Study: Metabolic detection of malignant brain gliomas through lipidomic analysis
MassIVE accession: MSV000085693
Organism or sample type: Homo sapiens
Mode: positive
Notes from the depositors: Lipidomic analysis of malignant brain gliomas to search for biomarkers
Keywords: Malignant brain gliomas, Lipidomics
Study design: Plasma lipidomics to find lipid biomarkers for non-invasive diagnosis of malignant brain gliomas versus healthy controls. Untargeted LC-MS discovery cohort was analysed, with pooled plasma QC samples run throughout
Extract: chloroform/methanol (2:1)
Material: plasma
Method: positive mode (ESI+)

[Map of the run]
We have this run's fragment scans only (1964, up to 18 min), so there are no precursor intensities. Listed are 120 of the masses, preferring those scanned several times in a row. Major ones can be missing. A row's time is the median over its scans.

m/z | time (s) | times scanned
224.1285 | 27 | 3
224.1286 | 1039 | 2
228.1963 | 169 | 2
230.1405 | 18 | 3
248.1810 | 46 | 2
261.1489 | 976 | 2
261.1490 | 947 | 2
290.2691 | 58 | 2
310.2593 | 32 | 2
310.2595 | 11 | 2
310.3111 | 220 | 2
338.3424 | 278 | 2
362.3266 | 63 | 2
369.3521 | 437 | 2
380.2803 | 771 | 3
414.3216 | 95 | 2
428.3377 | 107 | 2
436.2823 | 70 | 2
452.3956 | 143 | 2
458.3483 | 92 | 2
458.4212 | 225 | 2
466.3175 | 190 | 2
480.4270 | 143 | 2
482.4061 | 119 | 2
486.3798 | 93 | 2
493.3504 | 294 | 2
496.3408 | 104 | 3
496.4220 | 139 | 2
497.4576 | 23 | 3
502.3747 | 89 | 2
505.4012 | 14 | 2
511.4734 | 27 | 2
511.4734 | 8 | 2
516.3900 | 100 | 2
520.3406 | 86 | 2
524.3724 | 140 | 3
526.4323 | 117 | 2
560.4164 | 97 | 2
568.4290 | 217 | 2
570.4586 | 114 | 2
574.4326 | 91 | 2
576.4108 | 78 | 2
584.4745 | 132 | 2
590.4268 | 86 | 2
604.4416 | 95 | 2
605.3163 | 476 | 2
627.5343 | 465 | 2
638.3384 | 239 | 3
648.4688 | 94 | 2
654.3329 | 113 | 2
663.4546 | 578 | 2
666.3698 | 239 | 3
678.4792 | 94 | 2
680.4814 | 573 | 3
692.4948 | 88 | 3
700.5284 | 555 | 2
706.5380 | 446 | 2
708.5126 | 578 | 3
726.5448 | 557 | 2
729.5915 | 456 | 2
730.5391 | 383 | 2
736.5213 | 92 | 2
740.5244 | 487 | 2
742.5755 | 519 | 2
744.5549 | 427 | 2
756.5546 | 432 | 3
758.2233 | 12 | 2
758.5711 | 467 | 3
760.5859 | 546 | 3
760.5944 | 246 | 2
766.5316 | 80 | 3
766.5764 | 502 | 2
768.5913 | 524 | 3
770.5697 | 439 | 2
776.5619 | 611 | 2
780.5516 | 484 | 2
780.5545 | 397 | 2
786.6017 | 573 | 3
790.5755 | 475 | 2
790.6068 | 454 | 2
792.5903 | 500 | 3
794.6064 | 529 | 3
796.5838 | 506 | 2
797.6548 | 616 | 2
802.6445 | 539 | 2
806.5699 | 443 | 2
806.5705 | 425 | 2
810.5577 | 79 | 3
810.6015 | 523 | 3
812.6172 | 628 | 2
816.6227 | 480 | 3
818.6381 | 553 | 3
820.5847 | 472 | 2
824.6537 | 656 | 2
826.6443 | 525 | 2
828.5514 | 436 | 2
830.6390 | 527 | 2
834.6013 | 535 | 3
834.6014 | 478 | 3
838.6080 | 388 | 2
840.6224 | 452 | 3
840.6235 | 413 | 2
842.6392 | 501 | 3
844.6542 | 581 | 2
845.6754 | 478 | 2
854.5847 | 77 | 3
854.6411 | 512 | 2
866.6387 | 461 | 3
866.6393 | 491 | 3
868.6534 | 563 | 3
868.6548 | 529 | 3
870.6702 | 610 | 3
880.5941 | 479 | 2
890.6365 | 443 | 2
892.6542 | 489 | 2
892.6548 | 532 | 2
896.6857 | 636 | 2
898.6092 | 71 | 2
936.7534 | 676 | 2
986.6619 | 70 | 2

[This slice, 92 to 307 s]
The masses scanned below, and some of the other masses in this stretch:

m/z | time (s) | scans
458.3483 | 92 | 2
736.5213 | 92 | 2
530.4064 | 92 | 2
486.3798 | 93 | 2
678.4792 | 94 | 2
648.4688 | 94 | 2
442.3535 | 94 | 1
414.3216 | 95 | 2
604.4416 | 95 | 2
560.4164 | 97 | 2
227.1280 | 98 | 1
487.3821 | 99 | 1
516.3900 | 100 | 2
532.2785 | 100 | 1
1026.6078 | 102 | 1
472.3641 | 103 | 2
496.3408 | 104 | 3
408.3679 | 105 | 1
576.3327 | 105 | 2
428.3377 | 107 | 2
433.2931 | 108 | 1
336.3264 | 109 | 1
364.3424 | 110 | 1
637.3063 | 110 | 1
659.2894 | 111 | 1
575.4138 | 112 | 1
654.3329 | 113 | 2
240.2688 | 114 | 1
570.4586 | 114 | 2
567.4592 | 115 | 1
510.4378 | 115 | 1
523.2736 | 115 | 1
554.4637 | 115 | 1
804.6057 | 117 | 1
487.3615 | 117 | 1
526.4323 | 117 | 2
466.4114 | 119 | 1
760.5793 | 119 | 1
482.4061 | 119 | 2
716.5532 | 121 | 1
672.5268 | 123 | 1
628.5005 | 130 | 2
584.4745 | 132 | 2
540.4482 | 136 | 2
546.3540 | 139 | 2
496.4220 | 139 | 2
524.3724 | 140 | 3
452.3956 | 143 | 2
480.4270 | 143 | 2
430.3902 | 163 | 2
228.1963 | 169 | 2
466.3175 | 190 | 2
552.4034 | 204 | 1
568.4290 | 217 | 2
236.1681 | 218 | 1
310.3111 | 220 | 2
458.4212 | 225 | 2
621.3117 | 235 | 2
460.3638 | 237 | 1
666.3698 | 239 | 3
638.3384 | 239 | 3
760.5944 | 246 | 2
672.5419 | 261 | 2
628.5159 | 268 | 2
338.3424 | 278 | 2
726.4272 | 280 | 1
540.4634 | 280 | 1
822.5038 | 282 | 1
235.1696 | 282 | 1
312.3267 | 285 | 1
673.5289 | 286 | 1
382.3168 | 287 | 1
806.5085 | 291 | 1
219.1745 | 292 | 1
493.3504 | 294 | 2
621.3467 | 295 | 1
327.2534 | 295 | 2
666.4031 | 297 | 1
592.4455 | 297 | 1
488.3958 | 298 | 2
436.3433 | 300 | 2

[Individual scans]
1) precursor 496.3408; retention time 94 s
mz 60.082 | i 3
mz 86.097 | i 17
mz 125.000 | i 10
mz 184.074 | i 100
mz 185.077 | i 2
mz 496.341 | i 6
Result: Composition C24H51NO7P+; not identified further.
Fragment ions: 86.097 = C5H12N+ | 125.000 = C2H6O4P+ | 184.074 = C5H15NO4P+ | 496.341 = C24H51NO7P+ (precursor)

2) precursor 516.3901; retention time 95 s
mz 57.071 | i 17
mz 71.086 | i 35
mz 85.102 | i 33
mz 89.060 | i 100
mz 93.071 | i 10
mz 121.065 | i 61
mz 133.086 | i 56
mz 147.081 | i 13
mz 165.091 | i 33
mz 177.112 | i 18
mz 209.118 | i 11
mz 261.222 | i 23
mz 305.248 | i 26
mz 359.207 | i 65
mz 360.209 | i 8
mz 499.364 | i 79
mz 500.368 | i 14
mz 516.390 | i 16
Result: Likely formula C28H50O7 ([M+NH4]+, ion C28H54NO7+).
Ranked candidates for C28H50O7 [M+NH4]+: CCCCCCCCCCc1ccc(OCCOCCOCCOCCOCCOCCO)cc1 (20%) | not listed (80%)
Fragment ions: 57.071 = C4H9+ | 71.086 = C5H11+ | 85.102 = C6H13+ | 93.071 = C7H9+ | 121.065 = C8H9O+ | 147.081 = C10H11O+ | 165.091 = C10H13O2+ | 209.118 = C12H17O3+ | 499.364 = C28H51O7+ (loss of NH3) | 516.390 = C28H54NO7+ (precursor)

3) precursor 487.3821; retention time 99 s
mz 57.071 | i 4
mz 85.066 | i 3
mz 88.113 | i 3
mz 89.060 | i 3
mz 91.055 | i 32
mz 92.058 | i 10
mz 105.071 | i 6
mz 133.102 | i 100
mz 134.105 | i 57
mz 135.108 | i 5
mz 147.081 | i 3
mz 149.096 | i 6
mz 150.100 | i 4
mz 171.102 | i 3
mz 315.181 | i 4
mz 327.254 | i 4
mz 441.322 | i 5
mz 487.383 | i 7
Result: Likely formula C27H48O6 ([M+NH4]+, ion C27H52NO6+). What was isolated is the M+1 isotope of that ion.

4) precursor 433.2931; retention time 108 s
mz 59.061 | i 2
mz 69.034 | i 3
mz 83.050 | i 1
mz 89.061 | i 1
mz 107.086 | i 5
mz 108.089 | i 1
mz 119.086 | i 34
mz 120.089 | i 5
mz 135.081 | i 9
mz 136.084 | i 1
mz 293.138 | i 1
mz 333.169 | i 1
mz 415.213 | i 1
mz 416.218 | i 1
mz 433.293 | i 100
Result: Likely formula C24H42O5 ([M+Na]+, ion C24H42NaO5+). Another ion of the same compound would help confirm this.
Fragment ions: 69.034 = C4H5O+ | 107.086 = C8H11+ | 119.086 = C9H11+ | 135.081 = C9H11O+ | 433.293 = C24H42NaO5+ (precursor)

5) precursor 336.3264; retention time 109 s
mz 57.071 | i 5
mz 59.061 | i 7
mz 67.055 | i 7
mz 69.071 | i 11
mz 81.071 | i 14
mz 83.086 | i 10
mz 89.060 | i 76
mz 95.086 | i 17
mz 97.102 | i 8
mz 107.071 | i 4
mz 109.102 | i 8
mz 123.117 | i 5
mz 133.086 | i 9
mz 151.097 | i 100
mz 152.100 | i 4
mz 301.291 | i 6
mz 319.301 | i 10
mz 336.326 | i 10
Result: Best ion formula, uncertain: C22H42NO+. This scan alone may not settle the call. Much of the strong signal is not assigned to this ion.

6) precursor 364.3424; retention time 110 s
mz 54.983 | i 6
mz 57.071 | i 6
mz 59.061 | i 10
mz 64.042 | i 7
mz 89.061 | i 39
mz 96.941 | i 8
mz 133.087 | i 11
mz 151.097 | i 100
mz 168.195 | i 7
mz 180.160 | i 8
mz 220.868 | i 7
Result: [M+NH4]+ of C20H42O4; a weak lead is 2-[2-(2-tetradecoxyethoxy)ethoxy]ethanol, CCCCCCCCCCCCCCOCCOCCOCCO or something close to it.
Ranked candidates for C20H42O4 [M+NH4]+: 2-[2-(2-tetradecoxyethoxy)ethoxy]ethanol, CCCCCCCCCCCCCCOCCOCCOCCO (48%) | 2-[2-(2-tetradecan-2-yloxyethoxy)ethoxy]ethanol, CCCCCCCCCCCCC(C)OCCOCCOCCO (5%) | not listed (47%)
Fragment ions: 57.071 = C4H9+ | 151.097 = C6H15O4+

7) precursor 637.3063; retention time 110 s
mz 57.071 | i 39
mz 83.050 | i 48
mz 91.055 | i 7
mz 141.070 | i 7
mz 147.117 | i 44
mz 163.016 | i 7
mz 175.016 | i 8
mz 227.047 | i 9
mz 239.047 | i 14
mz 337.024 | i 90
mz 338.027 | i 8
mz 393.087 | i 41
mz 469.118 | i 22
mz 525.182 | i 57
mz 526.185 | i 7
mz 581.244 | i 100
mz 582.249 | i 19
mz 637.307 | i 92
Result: Best ion formula, uncertain: C33H51O8P2+.
Ranked candidates for C33H50O8P2 [M+H]+: CC(C)(C)c1ccc(OP2(=O)OCC3(CO2)COP(=O)(Oc2ccc(C(C)(C)C)cc2C(C)(C)C)OC3)c(C(C)(C)C)c1 (49%) | not listed (51%)
Fragment ions: 57.071 = C4H9+ | 83.050 = C5H7O+ | 91.055 = C7H7+ | 141.070 = C11H9+ | 147.117 = C11H15+ | 163.016 = C5H8O4P+ | 175.016 = C6H8O4P+ | 227.047 = C10H12O4P+ | 239.047 = C11H12O4P+ | 337.024 = C11H15O8P2+ | 525.182 = C25H35O8P2+ | 581.244 = C29H43O8P2+ (loss of C4H8) | 637.307 = C33H51O8P2+ (precursor)

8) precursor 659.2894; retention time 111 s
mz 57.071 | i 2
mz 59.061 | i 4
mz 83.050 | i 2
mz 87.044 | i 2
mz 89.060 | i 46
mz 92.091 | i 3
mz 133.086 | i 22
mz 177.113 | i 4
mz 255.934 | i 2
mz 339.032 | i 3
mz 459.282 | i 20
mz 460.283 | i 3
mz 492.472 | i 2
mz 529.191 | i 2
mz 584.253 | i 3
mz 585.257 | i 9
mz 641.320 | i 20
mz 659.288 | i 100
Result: [M+Na]+ of C33H50O8P2; best candidate, uncertain: CC(C)(C)c1ccc(OP2(=O)OCC3(CO2)COP(=O)(Oc2ccc(C(C)(C)C)cc2C(C)(C)C)OC3)c(C(C)(C)C)c1. Another ion of the same compound would help confirm this.
Fragment ions: 57.071 = C4H9+ | 83.050 = C5H7O+ | 87.044 = C4H7O2+ | 529.191 = C26H36NaO6P2+ | 585.257 = C32H43O6P2+ | 659.288 = C33H50NaO8P2+ (precursor)

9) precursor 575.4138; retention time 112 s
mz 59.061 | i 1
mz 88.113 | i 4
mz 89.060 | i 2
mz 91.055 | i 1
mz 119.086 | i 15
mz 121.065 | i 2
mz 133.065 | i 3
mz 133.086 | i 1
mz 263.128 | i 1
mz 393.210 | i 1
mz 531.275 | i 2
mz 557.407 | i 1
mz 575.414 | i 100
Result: Likely formula C29H60O9 ([M+Na]+, ion C29H60NaO9+). Another ion of the same compound would help confirm this.
Fragment ions: 89.060 = C4H9O2+ | 119.086 = C9H11+ | 121.065 = C8H9O+ | 133.065 = C9H9O+ | 133.086 = C6H13O3+ | 557.407 = C29H58NaO8+ (loss of H2O) | 575.414 = C29H60NaO9+ (precursor)

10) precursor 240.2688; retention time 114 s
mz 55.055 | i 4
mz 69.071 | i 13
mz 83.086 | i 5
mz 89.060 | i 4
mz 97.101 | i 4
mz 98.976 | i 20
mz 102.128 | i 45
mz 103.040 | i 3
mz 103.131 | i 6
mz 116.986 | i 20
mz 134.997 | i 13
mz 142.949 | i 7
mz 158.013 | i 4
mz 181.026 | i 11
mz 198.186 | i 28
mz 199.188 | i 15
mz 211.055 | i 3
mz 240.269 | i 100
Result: Best ion formula, uncertain: C16H34N+.

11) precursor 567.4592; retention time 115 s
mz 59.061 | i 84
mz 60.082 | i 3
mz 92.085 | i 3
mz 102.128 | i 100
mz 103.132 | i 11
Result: Low-mass fragments fit 102.128 C6H16N+, 59.061 C2H7N2+. No formula scored well. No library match.

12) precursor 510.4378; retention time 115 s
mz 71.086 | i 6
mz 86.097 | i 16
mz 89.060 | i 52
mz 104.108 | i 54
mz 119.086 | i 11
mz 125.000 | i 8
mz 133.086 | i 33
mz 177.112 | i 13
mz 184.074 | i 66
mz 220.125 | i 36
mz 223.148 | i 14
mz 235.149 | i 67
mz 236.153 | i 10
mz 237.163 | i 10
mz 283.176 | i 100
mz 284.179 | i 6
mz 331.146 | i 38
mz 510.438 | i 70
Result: Low-mass fragments fit 133.086 C6H13O3+, 119.086 C9H11+, 104.108 C5H14NO+, 89.060 C4H9O2+, 86.097 C5H12N+, 71.086 C5H11+. Possible markers: 133.086 (polyethylene glycol unit), 104.108 (choline), 89.060 (polyethylene glycol unit). No formula scored well. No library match.

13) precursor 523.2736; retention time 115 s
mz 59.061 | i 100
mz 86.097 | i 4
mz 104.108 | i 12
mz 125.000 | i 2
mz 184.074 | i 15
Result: Low-mass fragments fit 104.108 C5H14NO+, 59.061 C2H7N2+. No formula scored well. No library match.

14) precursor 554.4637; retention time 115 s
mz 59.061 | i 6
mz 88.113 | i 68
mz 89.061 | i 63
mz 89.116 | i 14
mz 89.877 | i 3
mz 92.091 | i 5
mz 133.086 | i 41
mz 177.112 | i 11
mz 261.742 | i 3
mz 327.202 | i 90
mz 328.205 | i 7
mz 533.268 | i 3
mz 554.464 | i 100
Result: Best ion formula, uncertain: C29H64NO8+.
Fragment ions: 327.202 = C14H31O8+ | 554.464 = C29H64NO8+ (precursor)

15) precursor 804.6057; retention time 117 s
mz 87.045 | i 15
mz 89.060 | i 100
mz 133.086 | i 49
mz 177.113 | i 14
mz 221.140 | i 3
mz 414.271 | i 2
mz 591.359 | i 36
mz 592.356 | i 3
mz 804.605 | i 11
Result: Best ion formula, uncertain: C40H86NO14+.
Ranked candidates for C40H82O14 [M+NH4]+: CCCCCCCCCCCCCCOCCOCCOCCOCCOCCOCCOCCOCCOCCOCCOCCOCCOCCO (42%) | not listed (58%)
Fragment ions: 87.045 = C4H7O2+ | 89.060 = C4H9O2+ | 133.086 = C6H13O3+ | 177.113 = C8H17O4+ | 804.605 = C40H86NO14+ (precursor)

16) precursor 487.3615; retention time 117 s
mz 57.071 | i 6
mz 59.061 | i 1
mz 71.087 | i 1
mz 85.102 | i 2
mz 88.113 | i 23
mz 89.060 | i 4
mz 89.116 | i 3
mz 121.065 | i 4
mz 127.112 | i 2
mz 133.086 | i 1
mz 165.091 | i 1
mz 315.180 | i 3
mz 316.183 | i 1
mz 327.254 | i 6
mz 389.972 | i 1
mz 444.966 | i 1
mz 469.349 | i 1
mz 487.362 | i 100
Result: Composition C25H52NaO7+; not identified further. Another ion of the same compound would help confirm this.

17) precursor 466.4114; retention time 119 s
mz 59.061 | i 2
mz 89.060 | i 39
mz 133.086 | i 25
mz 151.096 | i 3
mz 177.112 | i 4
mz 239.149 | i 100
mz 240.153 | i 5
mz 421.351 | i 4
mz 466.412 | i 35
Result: Likely formula C25H52O6 ([M+NH4]+, ion C25H56NO6+).
Ranked candidates for C25H52O6 [M+NH4]+: CCCCCCCCCCCCCCCOCCOCCOCCOCCOCCO (29%) | CCCCCCCCCCCCCC(C)OCCOCCOCCOCCOCCO (in silico) (6%) | not listed (65%)
Fragment ions: 239.149 = C10H23O6+ | 466.412 = C25H56NO6+ (precursor)

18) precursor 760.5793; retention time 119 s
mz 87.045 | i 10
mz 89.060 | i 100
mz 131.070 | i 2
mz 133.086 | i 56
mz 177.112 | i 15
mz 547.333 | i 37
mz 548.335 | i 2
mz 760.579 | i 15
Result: Likely formula C38H78O13 ([M+NH4]+, ion C38H82NO13+).
Ranked candidates for C38H78O13 [M+NH4]+: CCCCCCCCCCCCCCOCCOCCOCCOCCOCCOCCOCCOCCOCCOCCOCCOCCO (36%) | CCCCCCCCCCCCC(C)OCCOCCOCCOCCOCCOCCOCCOCCOCCOCCOCCOCCO (in silico) (3%) | not listed (61%)
Fragment ions: 87.045 = C4H7O2+ | 89.060 = C4H9O2+ | 133.086 = C6H13O3+ | 177.112 = C8H17O4+ | 760.579 = C38H82NO13+ (precursor)

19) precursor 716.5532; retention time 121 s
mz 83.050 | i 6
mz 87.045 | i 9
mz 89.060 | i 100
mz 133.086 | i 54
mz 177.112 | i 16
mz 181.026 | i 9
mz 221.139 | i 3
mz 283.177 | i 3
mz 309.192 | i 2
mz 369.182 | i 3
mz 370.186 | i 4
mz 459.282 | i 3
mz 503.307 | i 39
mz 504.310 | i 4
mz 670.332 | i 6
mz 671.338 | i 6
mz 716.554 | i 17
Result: Likely formula C36H74O12 ([M+NH4]+, ion C36H78NO12+). Likely class: Organooxygen compounds.
Ranked candidates for C36H74O12 [M+NH4]+: CCCCCCCCCCCCCCOCCOCCOCCOCCOCCOCCOCCOCCOCCOCCOCCO (46%) | not listed (54%)
Fragment ions: 83.050 = C5H7O+ | 87.045 = C4H7O2+ | 89.060 = C4H9O2+ | 133.086 = C6H13O3+ | 177.112 = C8H17O4+ | 503.307 = C22H47O12+ | 716.554 = C36H78NO12+ (precursor)

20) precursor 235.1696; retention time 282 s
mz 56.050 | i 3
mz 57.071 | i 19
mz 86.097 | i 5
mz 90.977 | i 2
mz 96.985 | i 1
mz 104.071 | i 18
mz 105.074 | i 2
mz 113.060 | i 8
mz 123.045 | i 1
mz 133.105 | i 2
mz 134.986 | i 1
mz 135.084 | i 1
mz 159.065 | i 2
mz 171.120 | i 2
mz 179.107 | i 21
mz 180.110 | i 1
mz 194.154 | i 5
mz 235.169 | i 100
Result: Mass differences fit C4H8 to 179.107. Low-mass fragments fit 123.045 C7H7O2+, 113.060 C6H9O2+, 86.097 C5H12N+, 57.071 C4H9+. Possible markers: 86.097 (leucine or isoleucine immonium). No formula scored well. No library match.

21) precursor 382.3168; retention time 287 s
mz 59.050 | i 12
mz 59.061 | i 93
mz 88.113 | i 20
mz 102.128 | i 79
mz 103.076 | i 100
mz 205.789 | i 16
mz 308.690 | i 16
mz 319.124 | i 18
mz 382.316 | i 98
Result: Low-mass fragments fit 103.076 C5H11O2+, 102.128 C6H16N+, 88.113 C5H14N+, 59.061 C2H7N2+. No formula scored well. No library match.

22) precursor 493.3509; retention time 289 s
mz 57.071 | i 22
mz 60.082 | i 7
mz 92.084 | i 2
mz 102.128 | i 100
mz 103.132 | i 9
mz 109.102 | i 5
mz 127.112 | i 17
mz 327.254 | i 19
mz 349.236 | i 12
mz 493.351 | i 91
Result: Composition C27H50NaO6+; not identified further.

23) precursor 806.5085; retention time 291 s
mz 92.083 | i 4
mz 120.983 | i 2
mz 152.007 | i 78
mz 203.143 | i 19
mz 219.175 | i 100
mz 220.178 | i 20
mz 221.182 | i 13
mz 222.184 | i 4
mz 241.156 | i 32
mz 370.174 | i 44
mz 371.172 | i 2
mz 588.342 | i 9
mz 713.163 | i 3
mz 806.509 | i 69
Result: [M+Na]+ of C48H69N3O6; best candidate, uncertain: Irganox 3114, CC(C)(C)c1cc(Cn2c(=O)n(Cc3cc(C(C)(C)C)c(O)c(C(C)(C)C)c3)c(=O)n(Cc3cc(C(C)(C)C)c(O)c(C(C)(C)C)c3)c2=O)cc(C(C)(C)C)c1O.
Ranked candidates for C48H69N3O6 [M+Na]+: Irganox 3114, CC(C)(C)c1cc(Cn2c(=O)n(Cc3cc(C(C)(C)C)c(O)c(C(C)(C)C)c3)c(=O)n(Cc3cc(C(C)(C)C)c(O)c(C(C)(C)C)c3)c2=O)cc(C(C)(C)C)c1O (69%) | not listed (31%)
Fragment ions: 152.007 = C3H3N3NaO3+ | 203.143 = C12H17N3+• | 219.175 = C15H23O+ | 241.156 = C12H21N2O3+ | 370.174 = C29H22+• | 588.342 = C33H47N3NaO5+ | 806.509 = C48H69N3NaO6+ (precursor)

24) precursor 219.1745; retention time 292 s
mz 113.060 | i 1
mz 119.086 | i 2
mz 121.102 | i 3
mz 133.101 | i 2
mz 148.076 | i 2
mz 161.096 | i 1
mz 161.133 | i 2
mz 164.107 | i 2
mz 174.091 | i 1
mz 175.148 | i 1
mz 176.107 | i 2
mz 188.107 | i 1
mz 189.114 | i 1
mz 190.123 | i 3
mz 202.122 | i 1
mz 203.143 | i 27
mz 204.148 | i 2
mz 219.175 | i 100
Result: Composition C15H23O+; not identified further. This scan alone may not settle the call.
Fragment ions: 119.086 = C9H11+ | 121.102 = C9H13+ (loss of C6H10O) | 133.101 = C10H13+ (loss of C5H10O) | 161.133 = C12H17+ (loss of C3H6O) | 175.148 = C13H19+ (loss of C2H4O) | 203.143 = C14H19O+ (loss of CH4) | 219.175 = C15H23O+ (precursor)

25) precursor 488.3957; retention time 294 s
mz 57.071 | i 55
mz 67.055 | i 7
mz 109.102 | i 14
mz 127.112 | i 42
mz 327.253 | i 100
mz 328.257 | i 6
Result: Best ion formula, uncertain: C27H54NO6+.
Fragment ions: 57.071 = C4H9+ | 67.055 = C5H7+ | 109.102 = C8H13+ | 127.112 = C8H15O+

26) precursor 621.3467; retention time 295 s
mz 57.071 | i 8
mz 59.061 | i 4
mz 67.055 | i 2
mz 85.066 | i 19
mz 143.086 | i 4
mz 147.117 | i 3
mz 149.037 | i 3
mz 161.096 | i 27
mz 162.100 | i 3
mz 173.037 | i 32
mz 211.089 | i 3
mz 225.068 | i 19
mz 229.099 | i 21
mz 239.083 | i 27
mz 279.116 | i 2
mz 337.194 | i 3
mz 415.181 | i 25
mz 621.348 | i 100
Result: Low-mass fragments fit 143.086 C11H11+, 85.066 C5H9O+, 59.061 C2H7N2+, 57.071 C4H9+. No formula scored well. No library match.

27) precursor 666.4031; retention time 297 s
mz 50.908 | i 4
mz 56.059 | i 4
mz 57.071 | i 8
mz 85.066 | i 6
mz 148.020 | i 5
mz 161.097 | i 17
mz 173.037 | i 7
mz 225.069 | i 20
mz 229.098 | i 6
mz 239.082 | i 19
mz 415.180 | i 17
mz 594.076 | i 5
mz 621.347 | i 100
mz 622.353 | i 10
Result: Mass differences fit C2H7N to 621.347. Low-mass fragments fit 85.066 C5H9O+, 57.071 C4H9+. No formula scored well. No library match.

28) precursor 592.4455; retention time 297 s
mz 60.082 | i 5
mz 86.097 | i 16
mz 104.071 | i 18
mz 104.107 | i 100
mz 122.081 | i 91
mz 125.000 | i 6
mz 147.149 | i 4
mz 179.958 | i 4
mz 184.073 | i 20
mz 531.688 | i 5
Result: Low-mass fragments fit 122.081 C4H12NO3+, 104.107 C5H14NO+, 104.071 C4H10NO2+, 86.097 C5H12N+, 60.082 C3H10N+. Possible markers: 104.107 (choline). No formula scored well. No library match.

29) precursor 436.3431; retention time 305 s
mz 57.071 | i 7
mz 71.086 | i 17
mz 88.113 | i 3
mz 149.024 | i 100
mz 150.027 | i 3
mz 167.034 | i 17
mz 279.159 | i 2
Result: Likely formula C26H42O4 ([M+NH4]+, ion C26H46NO4+).
Ranked candidates for C26H42O4 [M+NH4]+: Dinonyl phthalate, CCCCCCCCCOC(=O)c1ccccc1C(=O)OCCCCCCCCC (11%) | Octyl decyl phthalate, CCCCCCCCCCOC(=O)c1ccccc1C(=O)OCCCCCCCC (5%) | 1-O-heptyl 2-O-undecyl benzene-1,2-dicarboxylate, CCCCCCCCCCCOC(=O)c1ccccc1C(=O)OCCCCCCC (4%) | bis(2-ethylheptyl) benzene-1,2-dicarboxylate, CCCCCC(CC)COC(=O)c1ccccc1C(=O)OCC(CC)CCCCC (3%) | not listed (77%)
Fragment ions: 57.071 = C4H9+ | 71.086 = C5H11+ | 149.024 = C8H5O3+ | 167.034 = C8H7O4+

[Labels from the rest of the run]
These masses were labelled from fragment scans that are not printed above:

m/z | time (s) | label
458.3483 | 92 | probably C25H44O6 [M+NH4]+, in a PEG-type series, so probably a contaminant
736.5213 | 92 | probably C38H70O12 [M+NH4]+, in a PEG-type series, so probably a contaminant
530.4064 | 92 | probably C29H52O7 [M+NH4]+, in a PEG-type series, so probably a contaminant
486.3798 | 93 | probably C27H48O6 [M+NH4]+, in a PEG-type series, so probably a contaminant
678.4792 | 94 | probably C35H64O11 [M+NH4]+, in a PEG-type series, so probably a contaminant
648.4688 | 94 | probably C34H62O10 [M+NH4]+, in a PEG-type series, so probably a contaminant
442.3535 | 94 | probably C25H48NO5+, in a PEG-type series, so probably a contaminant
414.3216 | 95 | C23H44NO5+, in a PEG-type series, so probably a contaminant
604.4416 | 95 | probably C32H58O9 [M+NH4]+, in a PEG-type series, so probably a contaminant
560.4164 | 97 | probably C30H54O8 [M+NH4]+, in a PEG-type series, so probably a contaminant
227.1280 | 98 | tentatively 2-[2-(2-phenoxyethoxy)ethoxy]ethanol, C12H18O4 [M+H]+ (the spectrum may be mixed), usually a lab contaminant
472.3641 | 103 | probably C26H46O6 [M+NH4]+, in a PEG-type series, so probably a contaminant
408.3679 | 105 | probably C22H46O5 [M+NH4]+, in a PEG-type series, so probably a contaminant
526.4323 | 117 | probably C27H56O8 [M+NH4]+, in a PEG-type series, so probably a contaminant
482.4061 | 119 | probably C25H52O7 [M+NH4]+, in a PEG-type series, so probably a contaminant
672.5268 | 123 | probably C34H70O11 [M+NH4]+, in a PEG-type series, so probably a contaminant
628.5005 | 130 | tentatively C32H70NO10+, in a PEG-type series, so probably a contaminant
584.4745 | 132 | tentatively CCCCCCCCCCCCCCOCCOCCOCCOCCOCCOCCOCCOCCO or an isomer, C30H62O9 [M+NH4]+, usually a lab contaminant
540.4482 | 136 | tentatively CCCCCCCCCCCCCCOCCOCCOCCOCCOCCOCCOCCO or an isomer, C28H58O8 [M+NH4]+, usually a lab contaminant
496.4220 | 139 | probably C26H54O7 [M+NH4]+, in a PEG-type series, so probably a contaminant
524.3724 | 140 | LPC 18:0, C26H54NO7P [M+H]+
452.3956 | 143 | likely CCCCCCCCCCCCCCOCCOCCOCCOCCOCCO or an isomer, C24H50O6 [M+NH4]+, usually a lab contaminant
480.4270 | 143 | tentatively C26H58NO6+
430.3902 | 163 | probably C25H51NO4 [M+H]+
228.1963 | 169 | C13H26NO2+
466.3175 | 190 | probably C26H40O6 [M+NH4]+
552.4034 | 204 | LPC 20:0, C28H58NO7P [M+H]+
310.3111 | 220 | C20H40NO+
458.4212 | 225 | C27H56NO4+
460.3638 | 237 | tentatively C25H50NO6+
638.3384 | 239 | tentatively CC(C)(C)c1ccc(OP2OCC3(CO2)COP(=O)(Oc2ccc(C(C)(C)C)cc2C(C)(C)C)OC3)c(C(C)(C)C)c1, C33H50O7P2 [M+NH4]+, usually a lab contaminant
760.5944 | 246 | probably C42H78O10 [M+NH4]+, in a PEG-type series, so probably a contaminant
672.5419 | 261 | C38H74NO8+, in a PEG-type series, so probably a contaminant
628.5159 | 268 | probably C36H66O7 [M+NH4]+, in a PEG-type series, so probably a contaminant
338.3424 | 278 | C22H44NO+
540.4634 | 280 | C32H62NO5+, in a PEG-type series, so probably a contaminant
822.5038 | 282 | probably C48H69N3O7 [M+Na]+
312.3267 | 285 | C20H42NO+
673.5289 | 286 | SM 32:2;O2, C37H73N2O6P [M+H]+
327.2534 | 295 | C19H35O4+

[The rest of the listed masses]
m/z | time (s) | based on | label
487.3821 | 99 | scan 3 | perhaps an isotope peak of C27H52NO6+
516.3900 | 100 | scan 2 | probably C28H50O7 [M+NH4]+, in a PEG-type series, so probably a contaminant
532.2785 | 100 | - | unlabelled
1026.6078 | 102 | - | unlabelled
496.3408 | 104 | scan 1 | C24H51NO7P+
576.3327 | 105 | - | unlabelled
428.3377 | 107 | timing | probably [M+NH4]+ of the molecule that gives 433.2931 (C24H42O5)
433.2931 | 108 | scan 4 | probably C24H42O5 [M+Na]+
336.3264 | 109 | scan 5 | tentatively C22H42NO+ (the spectrum may be mixed)
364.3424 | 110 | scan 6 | tentatively 2-[2-(2-tetradecoxyethoxy)ethoxy]ethanol or an isomer, C20H42O4 [M+NH4]+, usually a lab contaminant
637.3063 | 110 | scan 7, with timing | probably [M+H]+ of the molecule that gives 659.2894 (C33H50O8P2), usually a lab contaminant
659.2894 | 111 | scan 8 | tentatively CC(C)(C)c1ccc(OP2(=O)OCC3(CO2)COP(=O)(Oc2ccc(C(C)(C)C)cc2C(C)(C)C)OC3)c(C(C)(C)C)c1, C33H50O8P2 [M+Na]+, usually a lab contaminant
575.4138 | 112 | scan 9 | probably C29H60O9 [M+Na]+
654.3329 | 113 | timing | probably [M+NH4]+ of the molecule that gives 659.2894 (C33H50O8P2), usually a lab contaminant
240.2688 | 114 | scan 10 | tentatively C16H34N+
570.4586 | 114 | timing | probably [M+NH4]+ of the molecule that gives 575.4138 (C29H60O9)
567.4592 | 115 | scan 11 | unlabelled
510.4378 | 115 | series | likely an ethoxylated polymer, one of a series 44.026 Da apart in neutral mass
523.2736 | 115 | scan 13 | unlabelled
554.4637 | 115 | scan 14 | tentatively C29H64NO8+, in a PEG-type series, so probably a contaminant
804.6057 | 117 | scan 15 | tentatively C40H86NO14+, in a PEG-type series, so probably a contaminant
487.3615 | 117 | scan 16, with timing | probably [M+Na]+ of the molecule that gives 482.4061 (C25H52O7), in a PEG-type series, so probably a contaminant
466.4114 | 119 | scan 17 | probably C25H52O6 [M+NH4]+, in a PEG-type series, so probably a contaminant
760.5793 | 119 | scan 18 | probably C38H78O13 [M+NH4]+, in a PEG-type series, so probably a contaminant
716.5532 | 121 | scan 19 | probably C36H74O12 [M+NH4]+, in a PEG-type series, so probably a contaminant
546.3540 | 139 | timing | probably [M+Na]+ of the molecule that gives 524.3724 (LPC 18:0)
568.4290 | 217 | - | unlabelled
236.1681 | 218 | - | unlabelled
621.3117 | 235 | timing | probably [M+H]+ of the molecule that gives 638.3384 (C33H50O7P2), usually a lab contaminant
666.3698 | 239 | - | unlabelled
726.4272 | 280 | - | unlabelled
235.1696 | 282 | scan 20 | unlabelled
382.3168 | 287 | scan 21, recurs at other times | unlabelled (perhaps background, or a peak's tail)
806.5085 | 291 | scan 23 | tentatively Irganox 3114, C48H69N3O6 [M+Na]+, usually a lab contaminant
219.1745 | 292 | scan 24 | probably C15H23O+
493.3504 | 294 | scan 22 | probably C27H50NaO6+
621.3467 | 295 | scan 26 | unlabelled
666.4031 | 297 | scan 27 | unlabelled
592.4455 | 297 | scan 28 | unlabelled
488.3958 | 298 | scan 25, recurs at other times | tentatively C27H54NO6+ (perhaps background, or a peak's tail)
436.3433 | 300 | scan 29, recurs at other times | probably C26H42O4 [M+NH4]+ (perhaps background, or a peak's tail)

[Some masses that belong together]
- At 108 s, 2 masses probably come from one molecule, C24H42O5: 433.2931 [M+Na]+ and 428.3377 [M+NH4]+.
- At 111 s, 3 masses probably come from one molecule, tentatively CC(C)(C)c1ccc(OP2(=O)OCC3(CO2)COP(=O)(Oc2ccc(C(C)(C)C)cc2C(C)(C)C)OC3)c(C(C)(C)C)c1 (C33H50O8P2), usually a lab contaminant: 659.2894 [M+Na]+, 637.3063 [M+H]+ and 654.3329 [M+NH4]+.
- At 112 s, 2 masses probably come from one molecule, C29H60O9: 575.4138 [M+Na]+ and 570.4586 [M+NH4]+.
- At 119 s, 2 masses probably come from one molecule, C25H52O7, in a PEG-type series, so probably a contaminant: 482.4061 [M+NH4]+ and 487.3615 [M+Na]+.
- At 140 s, 2 masses probably come from one molecule, LPC 18:0 (C26H54NO7P): 524.3724 [M+H]+ and 546.3540 [M+Na]+.
- At 239 s, 2 masses probably come from one molecule, tentatively CC(C)(C)c1ccc(OP2OCC3(CO2)COP(=O)(Oc2ccc(C(C)(C)C)cc2C(C)(C)C)OC3)c(C(C)(C)C)c1 (C33H50O7P2), usually a lab contaminant: 638.3384 [M+NH4]+ and 621.3117 [M+H]+.